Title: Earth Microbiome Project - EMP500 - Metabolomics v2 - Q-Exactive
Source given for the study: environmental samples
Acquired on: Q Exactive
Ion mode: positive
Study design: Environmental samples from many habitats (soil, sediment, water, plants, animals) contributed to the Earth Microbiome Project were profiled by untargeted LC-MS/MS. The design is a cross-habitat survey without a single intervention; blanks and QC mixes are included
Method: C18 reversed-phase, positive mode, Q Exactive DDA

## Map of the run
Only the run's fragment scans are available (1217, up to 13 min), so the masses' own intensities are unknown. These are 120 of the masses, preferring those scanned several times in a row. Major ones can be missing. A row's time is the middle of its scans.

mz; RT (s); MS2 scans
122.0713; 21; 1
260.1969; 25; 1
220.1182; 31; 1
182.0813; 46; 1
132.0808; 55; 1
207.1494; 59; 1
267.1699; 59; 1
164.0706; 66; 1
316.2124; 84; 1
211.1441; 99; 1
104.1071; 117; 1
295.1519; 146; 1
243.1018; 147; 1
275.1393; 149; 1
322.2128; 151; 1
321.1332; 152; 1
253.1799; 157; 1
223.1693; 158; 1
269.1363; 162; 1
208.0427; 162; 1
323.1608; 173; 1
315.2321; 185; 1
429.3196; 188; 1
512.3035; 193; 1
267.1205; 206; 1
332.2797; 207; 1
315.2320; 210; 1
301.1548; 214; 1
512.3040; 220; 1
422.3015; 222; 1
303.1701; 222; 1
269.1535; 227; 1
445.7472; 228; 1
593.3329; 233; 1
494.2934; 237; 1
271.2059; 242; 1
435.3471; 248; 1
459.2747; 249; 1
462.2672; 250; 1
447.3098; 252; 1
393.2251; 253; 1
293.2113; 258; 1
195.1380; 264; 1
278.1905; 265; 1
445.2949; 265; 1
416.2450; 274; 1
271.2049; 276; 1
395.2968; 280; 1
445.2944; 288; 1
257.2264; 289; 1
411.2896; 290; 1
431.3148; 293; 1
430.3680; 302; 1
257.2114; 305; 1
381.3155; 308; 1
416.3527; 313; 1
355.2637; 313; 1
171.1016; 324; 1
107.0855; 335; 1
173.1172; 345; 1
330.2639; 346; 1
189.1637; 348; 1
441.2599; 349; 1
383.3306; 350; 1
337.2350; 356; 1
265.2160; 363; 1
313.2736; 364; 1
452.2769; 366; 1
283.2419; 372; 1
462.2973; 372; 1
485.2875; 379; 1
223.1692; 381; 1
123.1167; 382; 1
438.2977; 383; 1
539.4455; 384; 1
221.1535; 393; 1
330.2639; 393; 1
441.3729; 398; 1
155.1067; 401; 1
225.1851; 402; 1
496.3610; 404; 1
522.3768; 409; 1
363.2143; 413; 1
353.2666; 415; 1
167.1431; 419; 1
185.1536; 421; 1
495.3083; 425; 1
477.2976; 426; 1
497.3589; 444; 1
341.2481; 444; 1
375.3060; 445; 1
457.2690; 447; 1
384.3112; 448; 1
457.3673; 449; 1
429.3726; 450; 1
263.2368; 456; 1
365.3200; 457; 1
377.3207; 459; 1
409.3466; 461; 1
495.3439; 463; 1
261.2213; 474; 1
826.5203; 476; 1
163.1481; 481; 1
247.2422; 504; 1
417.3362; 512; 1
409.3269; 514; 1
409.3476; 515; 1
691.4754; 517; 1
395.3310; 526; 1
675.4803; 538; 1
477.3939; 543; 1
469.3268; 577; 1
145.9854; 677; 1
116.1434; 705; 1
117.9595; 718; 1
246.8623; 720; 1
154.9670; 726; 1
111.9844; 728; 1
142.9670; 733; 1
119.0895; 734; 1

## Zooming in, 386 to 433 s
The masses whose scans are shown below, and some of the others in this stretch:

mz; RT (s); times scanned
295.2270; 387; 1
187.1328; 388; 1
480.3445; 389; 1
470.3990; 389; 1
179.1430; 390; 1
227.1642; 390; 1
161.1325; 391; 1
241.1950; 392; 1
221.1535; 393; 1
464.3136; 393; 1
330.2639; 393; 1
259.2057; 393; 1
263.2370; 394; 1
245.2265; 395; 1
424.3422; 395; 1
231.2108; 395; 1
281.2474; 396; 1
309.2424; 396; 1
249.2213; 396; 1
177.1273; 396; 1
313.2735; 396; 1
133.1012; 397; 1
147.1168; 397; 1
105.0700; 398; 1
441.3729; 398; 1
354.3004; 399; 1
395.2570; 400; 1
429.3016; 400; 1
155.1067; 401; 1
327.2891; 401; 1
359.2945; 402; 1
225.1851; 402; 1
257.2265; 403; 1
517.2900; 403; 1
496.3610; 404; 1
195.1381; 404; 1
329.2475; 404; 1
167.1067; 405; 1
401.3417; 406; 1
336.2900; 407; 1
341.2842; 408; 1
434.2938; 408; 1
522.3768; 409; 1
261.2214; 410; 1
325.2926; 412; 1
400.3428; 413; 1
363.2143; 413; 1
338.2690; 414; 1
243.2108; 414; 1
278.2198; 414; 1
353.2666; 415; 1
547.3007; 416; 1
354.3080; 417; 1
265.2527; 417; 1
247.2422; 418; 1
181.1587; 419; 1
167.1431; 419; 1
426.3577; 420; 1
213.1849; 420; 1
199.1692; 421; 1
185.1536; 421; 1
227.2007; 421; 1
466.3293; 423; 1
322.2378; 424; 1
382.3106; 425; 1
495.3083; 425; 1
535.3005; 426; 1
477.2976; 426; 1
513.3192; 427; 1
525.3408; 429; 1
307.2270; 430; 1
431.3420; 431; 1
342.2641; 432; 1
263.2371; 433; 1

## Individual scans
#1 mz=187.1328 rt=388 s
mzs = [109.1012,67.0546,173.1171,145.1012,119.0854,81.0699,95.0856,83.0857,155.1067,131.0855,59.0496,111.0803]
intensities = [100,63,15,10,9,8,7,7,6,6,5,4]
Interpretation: C10H19O3+; most likely C10H18O3 as [M+H]+. No structure assigned.
Fragment ions: 59.0496: C3H7O+; 67.0546: C5H7+; 81.0699: C6H9+; 83.0857: C6H11+; 95.0856: C7H11+ (loss of C3H8O3); 109.1012: C8H13+ (loss of C2H6O3); 111.0803: C7H11O+ (loss of C3H8O2); 119.0854: C9H11+; 155.1067: C9H15O2+ (loss of CH4O); 173.1171: C9H17O3+ (loss of CH2)
Candidates for C10H18O3 [M+H]+, with the chance of each: Methyl 9-oxononanoate, COC(=O)CCCCCCCC=O: 0.22; something else: 0.78

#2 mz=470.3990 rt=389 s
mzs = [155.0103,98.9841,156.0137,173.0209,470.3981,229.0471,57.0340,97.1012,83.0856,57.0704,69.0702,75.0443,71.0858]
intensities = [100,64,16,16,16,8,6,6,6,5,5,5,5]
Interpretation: Small ions: 97.1012 C7H13+, 83.0856 C6H11+, 57.0340 C3H5O+.

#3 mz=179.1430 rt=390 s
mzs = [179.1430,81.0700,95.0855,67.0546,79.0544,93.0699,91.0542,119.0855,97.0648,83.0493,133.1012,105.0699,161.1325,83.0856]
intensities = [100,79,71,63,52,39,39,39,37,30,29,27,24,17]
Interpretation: Composition C12H19O+; not identified further.
Fragment ions: 67.0546: C5H7+; 79.0544: C6H7+; 81.0700: C6H9+ (loss of C6H10O); 83.0493: C5H7O+ (loss of C7H12); 83.0856: C6H11+ (loss of C6H8O); 91.0542: C7H7+ (loss of C5H12O); 93.0699: C7H9+ (loss of C5H10O); 95.0855: C7H11+ (loss of C5H8O); 97.0648: C6H9O+ (loss of C6H10); 105.0699: C8H9+ (loss of C4H10O); 119.0855: C9H11+ (loss of C3H8O); 161.1325: C12H17+ (loss of H2O); 179.1430: C12H19O+ precursor

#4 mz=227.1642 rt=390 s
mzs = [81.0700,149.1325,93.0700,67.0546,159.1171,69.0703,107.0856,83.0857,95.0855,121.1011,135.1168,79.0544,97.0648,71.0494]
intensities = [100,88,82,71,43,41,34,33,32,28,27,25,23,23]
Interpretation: C13H23O3+; most likely C13H22O3 as [M+H]+. No structure assigned. Likely class: Fatty Acyls.
Fragment ions: 67.0546: C5H7+; 69.0703: C5H9+; 71.0494: C4H7O+; 79.0544: C6H7+; 81.0700: C6H9+; 83.0857: C6H11+; 93.0700: C7H9+; 95.0855: C7H11+; 97.0648: C6H9O+; 107.0856: C8H11+; 149.1325: C11H17+ (loss of C2H6O3); 159.1171: C12H15+

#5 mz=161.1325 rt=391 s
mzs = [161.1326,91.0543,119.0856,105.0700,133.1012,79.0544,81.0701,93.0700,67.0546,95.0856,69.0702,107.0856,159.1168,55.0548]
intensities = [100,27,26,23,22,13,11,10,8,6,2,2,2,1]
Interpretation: Composition C12H17+; not identified further.
Fragment ions: 55.0548: C4H7+; 67.0546: C5H7+ (loss of C7H10); 69.0702: C5H9+ (loss of C7H8); 79.0544: C6H7+ (loss of C6H10); 81.0701: C6H9+ (loss of C6H8); 91.0543: C7H7+ (loss of C5H10); 93.0700: C7H9+ (loss of C5H8); 95.0856: C7H11+ (loss of C5H6); 105.0700: C8H9+ (loss of C4H8); 107.0856: C8H11+ (loss of C4H6); 119.0856: C9H11+ (loss of C3H6); 161.1326: C12H17+ precursor

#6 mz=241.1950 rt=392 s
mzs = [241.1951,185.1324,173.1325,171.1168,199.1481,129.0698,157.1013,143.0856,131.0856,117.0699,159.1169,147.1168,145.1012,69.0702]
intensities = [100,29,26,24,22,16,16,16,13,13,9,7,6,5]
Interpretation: Composition C18H25+; not identified further.
Fragment ions: 69.0702: C5H9+; 117.0699: C9H9+; 129.0698: C10H9+; 131.0856: C10H11+; 143.0856: C11H11+ (loss of C7H14); 145.1012: C11H13+ (loss of C7H12); 147.1168: C11H15+ (loss of C7H10); 157.1013: C12H13+ (loss of C6H12); 159.1169: C12H15+ (loss of C6H10); 171.1168: C13H15+ (loss of C5H10); 173.1325: C13H17+ (loss of C5H8); 185.1324: C14H17+ (loss of C4H8); 199.1481: C15H19+ (loss of C3H6); 241.1951: C18H25+ precursor

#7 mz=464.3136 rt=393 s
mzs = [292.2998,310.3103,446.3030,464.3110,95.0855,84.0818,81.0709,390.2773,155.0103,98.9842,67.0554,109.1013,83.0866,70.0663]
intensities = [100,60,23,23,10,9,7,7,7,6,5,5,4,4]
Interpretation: C23H47NO6P+; most likely C23H46NO6P as [M+H]+. No structure assigned. Likely class: Glycerophospholipids.
Fragment ions: 95.0855: C7H11+; 98.9842: H4O4P+; 109.1013: C8H13+; 155.0103: C3H8O5P+; 292.2998: C20H38N+; 310.3103: C20H40NO+; 390.2773: C20H41NO4P+ (loss of C3H6O2); 446.3030: C23H45NO5P+ (loss of H2O); 464.3110: C23H47NO6P+ precursor
Candidates for C23H46NO6P [M+H]+, with the chance of each: CCCCCC=CCC=CCCCCCCCCNCCOP(=O)(O)OCC(O)CO (in silico): 0.13; something else: 0.87

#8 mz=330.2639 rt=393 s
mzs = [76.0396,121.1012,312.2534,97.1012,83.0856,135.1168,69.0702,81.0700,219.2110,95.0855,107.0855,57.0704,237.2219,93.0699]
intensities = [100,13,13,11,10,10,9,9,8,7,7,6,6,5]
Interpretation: Level 2: 3-hydroxyhexadecanoyl glycine | C18H35NO4 | [M+H]+ | CCCCCCCCCCCCCC(O)CC(=O)NCC(=O)O Branching and double-bond position are not determined by this spectrum.
Fragment ions: 57.0704: C4H9+; 69.0702: C5H9+; 76.0396: C2H6NO2+; 81.0700: C6H9+; 83.0856: C6H11+; 93.0699: C7H9+; 95.0855: C7H11+; 97.1012: C7H13+; 107.0855: C8H11+; 219.2110: C16H27+; 237.2219: C16H29O+ (loss of C2H7NO3); 312.2534: C18H34NO3+ (loss of H2O)

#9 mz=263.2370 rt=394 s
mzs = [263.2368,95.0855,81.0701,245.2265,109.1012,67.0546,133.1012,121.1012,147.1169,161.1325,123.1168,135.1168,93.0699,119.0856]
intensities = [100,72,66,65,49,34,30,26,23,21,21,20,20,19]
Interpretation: Composition C18H31O+; not identified further.
Fragment ions: 67.0546: C5H7+; 81.0701: C6H9+; 93.0699: C7H9+; 95.0855: C7H11+; 109.1012: C8H13+; 119.0856: C9H11+; 123.1168: C9H15+; 147.1169: C11H15+; 161.1325: C12H17+; 245.2265: C18H29+ (loss of H2O); 263.2368: C18H31O+ precursor

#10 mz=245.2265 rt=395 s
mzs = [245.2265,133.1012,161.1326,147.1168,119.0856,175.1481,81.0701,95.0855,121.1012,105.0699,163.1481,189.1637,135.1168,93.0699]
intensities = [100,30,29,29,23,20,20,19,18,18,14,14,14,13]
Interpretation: Composition C18H29+; not identified further.
Fragment ions: 81.0701: C6H9+; 93.0699: C7H9+; 95.0855: C7H11+; 105.0699: C8H9+; 119.0856: C9H11+; 147.1168: C11H15+ (loss of C7H14); 161.1326: C12H17+ (loss of C6H12); 163.1481: C12H19+ (loss of C6H10); 175.1481: C13H19+ (loss of C5H10); 189.1637: C14H21+ (loss of C4H8); 245.2265: C18H29+ precursor

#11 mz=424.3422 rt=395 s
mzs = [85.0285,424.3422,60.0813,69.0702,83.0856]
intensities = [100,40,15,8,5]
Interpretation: Composition C25H46NO4+; not identified further. Likely class: Fatty Acyls.
Fragment ions: 60.0813: C3H10N+; 69.0702: C5H9+; 83.0856: C6H11+; 85.0285: C4H5O2+; 424.3422: C25H46NO4+ precursor

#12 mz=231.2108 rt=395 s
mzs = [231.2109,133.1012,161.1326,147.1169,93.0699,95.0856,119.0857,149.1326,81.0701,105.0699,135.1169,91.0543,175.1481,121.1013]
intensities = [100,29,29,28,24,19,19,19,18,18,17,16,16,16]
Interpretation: Composition C17H27+; not identified further.
Fragment ions: 81.0701: C6H9+; 91.0543: C7H7+; 93.0699: C7H9+; 95.0856: C7H11+; 105.0699: C8H9+; 119.0857: C9H11+; 147.1169: C11H15+ (loss of C6H12); 149.1326: C11H17+ (loss of C6H10); 161.1326: C12H17+ (loss of C5H10); 175.1481: C13H19+ (loss of C4H8); 231.2109: C17H27+ precursor

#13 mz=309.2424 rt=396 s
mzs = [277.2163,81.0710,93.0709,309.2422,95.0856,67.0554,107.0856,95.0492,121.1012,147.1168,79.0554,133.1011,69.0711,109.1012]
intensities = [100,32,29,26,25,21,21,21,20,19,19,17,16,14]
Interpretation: Composition C19H33O3+; not identified further.
Fragment ions: 95.0492: C6H7O+; 95.0856: C7H11+; 107.0856: C8H11+; 109.1012: C8H13+; 147.1168: C11H15+; 277.2163: C18H29O2+ (loss of CH4O); 309.2422: C19H33O3+ precursor

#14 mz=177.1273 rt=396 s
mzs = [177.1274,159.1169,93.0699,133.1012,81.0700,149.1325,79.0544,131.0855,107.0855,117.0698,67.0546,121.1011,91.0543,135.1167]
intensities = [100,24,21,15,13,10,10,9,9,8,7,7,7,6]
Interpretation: Composition C12H17O+; not identified further.
Fragment ions: 67.0546: C5H7+; 79.0544: C6H7+ (loss of C6H10O); 81.0700: C6H9+ (loss of C6H8O); 91.0543: C7H7+ (loss of C5H10O); 93.0699: C7H9+ (loss of C5H8O); 107.0855: C8H11+ (loss of C4H6O); 117.0698: C9H9+ (loss of C3H8O); 131.0855: C10H11+ (loss of C2H6O); 149.1325: C11H17+ (loss of CO); 159.1169: C12H15+ (loss of H2O); 177.1274: C12H17O+ precursor

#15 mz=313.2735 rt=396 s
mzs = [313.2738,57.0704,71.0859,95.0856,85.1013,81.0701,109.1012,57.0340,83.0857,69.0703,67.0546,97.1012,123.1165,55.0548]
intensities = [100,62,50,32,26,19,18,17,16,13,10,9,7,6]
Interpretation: Composition C19H37O3+; not identified further. Likely class: Glycerolipids.
Fragment ions: 55.0548: C4H7+; 57.0340: C3H5O+; 57.0704: C4H9+; 67.0546: C5H7+; 69.0703: C5H9+; 71.0859: C5H11+; 81.0701: C6H9+; 83.0857: C6H11+; 85.1013: C6H13+; 95.0856: C7H11+; 97.1012: C7H13+; 109.1012: C8H13+; 123.1165: C9H15+; 313.2738: C19H37O3+ precursor

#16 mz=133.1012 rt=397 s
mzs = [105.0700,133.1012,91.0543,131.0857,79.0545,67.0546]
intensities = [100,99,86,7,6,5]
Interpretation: Composition C10H13+; not identified further.
Fragment ions: 67.0546: C5H7+ (loss of C5H6); 79.0545: C6H7+ (loss of C4H6); 91.0543: C7H7+ (loss of C3H6); 105.0700: C8H9+ (loss of C2H4)

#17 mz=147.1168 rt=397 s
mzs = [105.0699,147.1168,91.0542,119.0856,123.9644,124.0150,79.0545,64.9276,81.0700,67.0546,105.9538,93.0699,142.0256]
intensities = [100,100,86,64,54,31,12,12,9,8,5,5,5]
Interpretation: Composition C11H15+; not identified further.
Fragment ions: 67.0546: C5H7+ (loss of C6H8); 79.0545: C6H7+ (loss of C5H8); 81.0700: C6H9+ (loss of C5H6); 91.0542: C7H7+ (loss of C4H8); 93.0699: C7H9+ (loss of C4H6); 105.0699: C8H9+ (loss of C3H6); 119.0856: C9H11+ (loss of C2H4); 147.1168: C11H15+ precursor

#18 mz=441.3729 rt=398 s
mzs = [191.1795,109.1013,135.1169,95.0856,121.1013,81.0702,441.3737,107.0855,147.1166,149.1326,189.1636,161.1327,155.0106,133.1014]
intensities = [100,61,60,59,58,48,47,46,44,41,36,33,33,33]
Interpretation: Composition C30H49O2+; not identified further.
Fragment ions: 81.0702: C6H9+; 95.0856: C7H11+; 107.0855: C8H11+; 109.1013: C8H13+; 147.1166: C11H15+; 149.1326: C11H17+; 161.1327: C12H17+; 189.1636: C14H21+; 191.1795: C14H23+; 441.3737: C30H49O2+ precursor
Candidates for C30H48O2 [M+H]+, with the chance of each: allobetulone, CC1(C)CCC23CCC4(C)C(CCC5C6(C)CCC(=O)C(C)(C)C6CCC54C)C2C1OC3: 0.08; Betulinaldehyde, C=C(C)C1CCC2(C=O)CCC3(C)C(CCC4C5(C)CCC(O)C(C)(C)C5CCC43C)C12: 0.04; CC1(C)CCC23CCC4(C)C(CCC5C6(C)C(=O)CCC(C)(C)C6CCC54C)C2C1OC3: 0.04; C=C(C=O)C1CCC2(C)CCC3(C)C(CCC4C5(C)CCC(O)C(C)(C)C5CCC43C)C12: 0.03; something else: 0.81

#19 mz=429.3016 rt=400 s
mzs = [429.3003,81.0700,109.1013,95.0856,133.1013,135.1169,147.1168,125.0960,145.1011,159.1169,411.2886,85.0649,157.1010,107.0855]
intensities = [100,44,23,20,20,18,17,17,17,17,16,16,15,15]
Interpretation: Ion formula probably C27H41O4+. Another ion of the same compound would help confirm this.
Fragment ions: 81.0700: C6H9+; 85.0649: C5H9O+; 95.0856: C7H11+; 107.0855: C8H11+; 109.1013: C8H13+; 125.0960: C8H13O+; 145.1011: C11H13+; 147.1168: C11H15+; 157.1010: C12H13+; 159.1169: C12H15+; 411.2886: C27H39O3+ (loss of H2O); 429.3003: C27H41O4+ precursor

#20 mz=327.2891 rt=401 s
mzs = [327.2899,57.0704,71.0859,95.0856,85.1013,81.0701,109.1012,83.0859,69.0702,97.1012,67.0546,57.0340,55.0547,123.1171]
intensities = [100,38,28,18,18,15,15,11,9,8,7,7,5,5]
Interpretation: Composition C20H39O3+; not identified further. Likely class: Glycerolipids.
Fragment ions: 55.0547: C4H7+; 57.0340: C3H5O+; 57.0704: C4H9+; 67.0546: C5H7+; 69.0702: C5H9+; 71.0859: C5H11+; 81.0701: C6H9+; 83.0859: C6H11+; 85.1013: C6H13+; 95.0856: C7H11+; 97.1012: C7H13+; 109.1012: C8H13+; 123.1171: C9H15+; 327.2899: C20H39O3+ precursor

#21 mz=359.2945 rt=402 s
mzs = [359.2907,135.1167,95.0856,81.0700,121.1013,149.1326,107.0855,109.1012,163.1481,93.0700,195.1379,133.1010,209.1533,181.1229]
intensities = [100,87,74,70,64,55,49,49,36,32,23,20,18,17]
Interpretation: Level 2: Lithocholic acid | C24H40O3 | [M+H-H2O]+ | CC(CCC(=O)O)C1CCC2C3CCC4CC(O)CCC4(C)C3CCC12C.
Fragment ions: 81.0700: C6H9+; 93.0700: C7H9+; 95.0856: C7H11+; 107.0855: C8H11+; 109.1012: C8H13+; 149.1326: C11H17+; 163.1481: C12H19+; 181.1229: C11H17O2+; 195.1379: C12H19O2+; 209.1533: C13H21O2+; 359.2907: C24H39O2+ precursor

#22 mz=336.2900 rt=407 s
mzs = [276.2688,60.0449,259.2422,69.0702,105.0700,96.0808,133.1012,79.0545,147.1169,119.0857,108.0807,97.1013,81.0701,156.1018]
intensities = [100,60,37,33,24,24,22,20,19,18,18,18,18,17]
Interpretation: Composition C21H38NO2+; not identified further.
Fragment ions: 60.0449: C2H6NO+; 69.0702: C5H9+; 79.0545: C6H7+; 81.0701: C6H9+; 96.0808: C6H10N+; 97.1013: C7H13+; 105.0700: C8H9+; 108.0807: C7H10N+; 119.0857: C9H11+; 147.1169: C11H15+; 156.1018: C8H14NO2+; 259.2422: C19H31+ (loss of C2H7NO2); 276.2688: C19H34N+ (loss of C2H4O2)
Candidates for C21H39NO3 [M+H-H2O]+, with the chance of each: CCCCCCCCCCCCCC1=C(C(O)C(CO)NC(C)=O)C1: 0.13; something else: 0.87

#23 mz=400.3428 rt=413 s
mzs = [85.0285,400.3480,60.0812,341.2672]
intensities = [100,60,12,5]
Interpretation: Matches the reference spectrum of CAR 16:0: C23H45NO4, ion [M+H]+.
Fragment ions: 60.0812: C3H10N+; 85.0285: C4H5O2+

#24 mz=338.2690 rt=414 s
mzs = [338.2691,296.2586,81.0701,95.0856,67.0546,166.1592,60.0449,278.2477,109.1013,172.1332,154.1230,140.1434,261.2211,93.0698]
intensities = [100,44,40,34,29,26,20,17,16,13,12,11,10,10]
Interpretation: Composition C20H36NO3+; not identified further.
Fragment ions: 60.0449: C2H6NO+; 67.0546: C5H7+; 81.0701: C6H9+; 93.0698: C7H9+; 95.0856: C7H11+; 109.1013: C8H13+; 140.1434: C9H18N+; 154.1230: C9H16NO+; 166.1592: C11H20N+; 172.1332: C9H18NO2+; 261.2211: C18H29O+ (loss of C2H7NO2); 278.2477: C18H32NO+ (loss of C2H4O2); 296.2586: C18H34NO2+ (loss of C2H2O); 338.2691: C20H36NO3+ precursor

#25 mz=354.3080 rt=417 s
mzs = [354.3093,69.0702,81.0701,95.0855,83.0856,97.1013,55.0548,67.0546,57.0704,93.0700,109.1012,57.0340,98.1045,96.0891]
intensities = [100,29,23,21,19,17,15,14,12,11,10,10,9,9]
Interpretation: Likely the lipid MG 19:1 (C22H42O4, [M+H-H2O]+). The selected precursor is its M+1 isotope peak.

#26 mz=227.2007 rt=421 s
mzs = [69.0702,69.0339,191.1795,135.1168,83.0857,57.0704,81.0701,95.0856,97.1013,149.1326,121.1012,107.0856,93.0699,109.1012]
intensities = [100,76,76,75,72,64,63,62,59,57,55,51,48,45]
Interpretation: Composition C14H27O2+; not identified further.
Fragment ions: 57.0704: C4H9+; 69.0339: C4H5O+; 69.0702: C5H9+; 81.0701: C6H9+; 83.0857: C6H11+; 93.0699: C7H9+; 95.0856: C7H11+; 97.1013: C7H13+; 107.0856: C8H11+; 109.1012: C8H13+; 149.1326: C11H17+; 191.1795: C14H23+ (loss of 2 H2O)

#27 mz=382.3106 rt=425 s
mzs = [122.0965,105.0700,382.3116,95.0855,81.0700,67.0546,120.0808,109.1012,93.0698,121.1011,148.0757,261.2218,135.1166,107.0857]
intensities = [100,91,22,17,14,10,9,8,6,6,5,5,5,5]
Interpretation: C26H40NO+; most likely C26H39NO as [M+H]+. No structure assigned. Likely class: Fatty Acyls.
Fragment ions: 67.0546: C5H7+; 81.0700: C6H9+; 93.0698: C7H9+; 95.0855: C7H11+; 105.0700: C8H9+; 107.0857: C8H11+; 109.1012: C8H13+; 120.0808: C8H10N+; 122.0965: C8H12N+; 148.0757: C9H10NO+; 261.2218: C18H29O+; 382.3116: C26H40NO+ precursor

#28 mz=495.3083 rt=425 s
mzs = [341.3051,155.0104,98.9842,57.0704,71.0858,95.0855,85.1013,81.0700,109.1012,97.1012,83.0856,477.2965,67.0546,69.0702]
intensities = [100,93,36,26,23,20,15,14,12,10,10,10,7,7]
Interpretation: Composition C24H48O8P+; not identified further. Likely class: Glycerophospholipids.
Fragment ions: 57.0704: C4H9+; 67.0546: C5H7+; 69.0702: C5H9+; 71.0858: C5H11+; 81.0700: C6H9+; 83.0856: C6H11+; 85.1013: C6H13+; 95.0855: C7H11+; 97.1012: C7H13+; 98.9842: H4O4P+; 109.1012: C8H13+; 155.0104: C3H8O5P+; 341.3051: C21H41O3+; 477.2965: C24H46O7P+ (loss of H2O)

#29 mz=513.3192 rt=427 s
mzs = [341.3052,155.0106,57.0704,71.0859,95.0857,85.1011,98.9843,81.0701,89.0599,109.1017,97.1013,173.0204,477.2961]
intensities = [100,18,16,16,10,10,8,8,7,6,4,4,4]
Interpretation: Likely the lipid LPG 18:0 (C24H49O9P, [M+H]+).
Fragment ions: 57.0704: C4H9+; 71.0859: C5H11+; 81.0701: C6H9+; 85.1011: C6H13+; 89.0599: C4H9O2+; 95.0857: C7H11+; 97.1013: C7H13+; 98.9843: H4O4P+; 109.1017: C8H13+; 155.0106: C3H8O5P+; 173.0204: C3H10O6P+; 341.3052: C21H41O3+; 477.2961: C24H46O7P+ (loss of 2 H2O)

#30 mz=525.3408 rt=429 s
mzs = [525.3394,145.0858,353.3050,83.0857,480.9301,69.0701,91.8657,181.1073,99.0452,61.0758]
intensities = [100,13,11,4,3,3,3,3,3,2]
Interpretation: Small ions: 145.0858 C7H13O3+, 83.0857 C6H11+, 69.0701 C5H9+, 61.0758 C2H9N2+. Tentative formulas, best first: C25H45N6O6+ 0.12.

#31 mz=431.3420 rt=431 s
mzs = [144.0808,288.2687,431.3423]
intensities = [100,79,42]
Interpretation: Composition C30H43N2+; not identified further.
Fragment ions: 144.0808: C10H10N+; 288.2687: C20H34N+; 431.3423: C30H43N2+ precursor

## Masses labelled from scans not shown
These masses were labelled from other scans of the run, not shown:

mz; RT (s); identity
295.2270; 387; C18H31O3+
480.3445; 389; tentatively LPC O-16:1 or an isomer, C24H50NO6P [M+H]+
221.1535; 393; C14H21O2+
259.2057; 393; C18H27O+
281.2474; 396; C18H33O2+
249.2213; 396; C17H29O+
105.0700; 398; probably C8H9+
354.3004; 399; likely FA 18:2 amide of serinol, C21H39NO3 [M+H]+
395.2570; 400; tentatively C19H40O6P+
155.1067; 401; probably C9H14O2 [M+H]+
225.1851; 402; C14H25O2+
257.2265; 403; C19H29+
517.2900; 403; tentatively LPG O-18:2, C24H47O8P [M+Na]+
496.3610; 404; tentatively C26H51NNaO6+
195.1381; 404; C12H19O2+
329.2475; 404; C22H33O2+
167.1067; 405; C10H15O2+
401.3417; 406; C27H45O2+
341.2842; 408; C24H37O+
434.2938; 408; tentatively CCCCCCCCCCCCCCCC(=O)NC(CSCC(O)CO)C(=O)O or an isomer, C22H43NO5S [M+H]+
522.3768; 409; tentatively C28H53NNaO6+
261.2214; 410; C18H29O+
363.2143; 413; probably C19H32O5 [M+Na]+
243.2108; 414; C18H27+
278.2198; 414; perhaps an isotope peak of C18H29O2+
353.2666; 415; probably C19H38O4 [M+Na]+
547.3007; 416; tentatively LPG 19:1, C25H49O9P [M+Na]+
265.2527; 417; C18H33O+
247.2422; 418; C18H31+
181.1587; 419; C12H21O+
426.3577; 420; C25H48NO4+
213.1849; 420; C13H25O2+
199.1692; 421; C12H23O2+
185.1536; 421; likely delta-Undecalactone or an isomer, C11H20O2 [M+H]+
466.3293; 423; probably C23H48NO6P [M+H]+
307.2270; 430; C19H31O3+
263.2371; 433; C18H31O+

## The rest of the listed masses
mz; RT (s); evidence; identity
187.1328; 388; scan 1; probably C10H18O3 [M+H]+
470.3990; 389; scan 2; unknown
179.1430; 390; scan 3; C12H19O+
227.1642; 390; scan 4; probably C13H22O3 [M+H]+
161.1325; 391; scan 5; C12H17+
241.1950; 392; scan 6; C18H25+
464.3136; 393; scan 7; probably C23H46NO6P [M+H]+
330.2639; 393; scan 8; putatively 3-hydroxyhexadecanoyl glycine or an isomer, C18H35NO4 [M+H]+
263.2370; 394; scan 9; C18H31O+
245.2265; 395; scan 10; C18H29+
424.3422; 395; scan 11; C25H46NO4+
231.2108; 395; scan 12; C17H27+
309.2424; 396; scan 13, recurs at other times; C19H33O3+ (perhaps background, or a peak's tail)
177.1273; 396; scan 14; C12H17O+
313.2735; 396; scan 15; C19H37O3+
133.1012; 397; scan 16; C10H13+
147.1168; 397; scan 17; C11H15+
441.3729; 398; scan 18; C30H49O2+
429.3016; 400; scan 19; tentatively C27H41O4+
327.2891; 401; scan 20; C20H39O3+
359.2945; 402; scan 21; putatively Lithocholic acid, C24H40O3 [M+H-H2O]+
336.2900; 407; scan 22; C21H38NO2+
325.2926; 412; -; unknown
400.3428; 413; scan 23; putatively CAR 16:0, C23H45NO4 [M+H]+
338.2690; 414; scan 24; C20H36NO3+
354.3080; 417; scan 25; perhaps an isotope peak of C22H41O3+
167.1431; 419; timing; probably [M+H-H2O]+ of the molecule that gives 185.1536 (likely delta-Undecalactone or an isomer)
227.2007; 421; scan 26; C14H27O2+
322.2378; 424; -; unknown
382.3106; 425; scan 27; probably C26H39NO [M+H]+
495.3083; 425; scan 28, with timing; probably [M+H-H2O]+ of the molecule that gives 513.3192 (likely LPG 18:0)
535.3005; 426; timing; probably [M+Na]+ of the molecule that gives 513.3192 (likely LPG 18:0)
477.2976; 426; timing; probably [M+H-2H2O]+ of the molecule that gives 513.3192 (likely LPG 18:0)
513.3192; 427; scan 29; likely LPG 18:0, C24H49O9P [M+H]+
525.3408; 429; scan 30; unknown
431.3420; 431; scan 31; C30H43N2+
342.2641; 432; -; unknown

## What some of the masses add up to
- At 421 s, 2 masses probably come from one molecule, likely delta-Undecalactone or an isomer (C11H20O2): 185.1536 [M+H]+ and 167.1431 [M+H-H2O]+.
- At 427 s, 4 masses probably come from one molecule, likely LPG 18:0 (C24H49O9P): 513.3192 [M+H]+, 535.3005 [M+Na]+, 495.3083 [M+H-H2O]+ and 477.2976 [M+H-2H2O]+.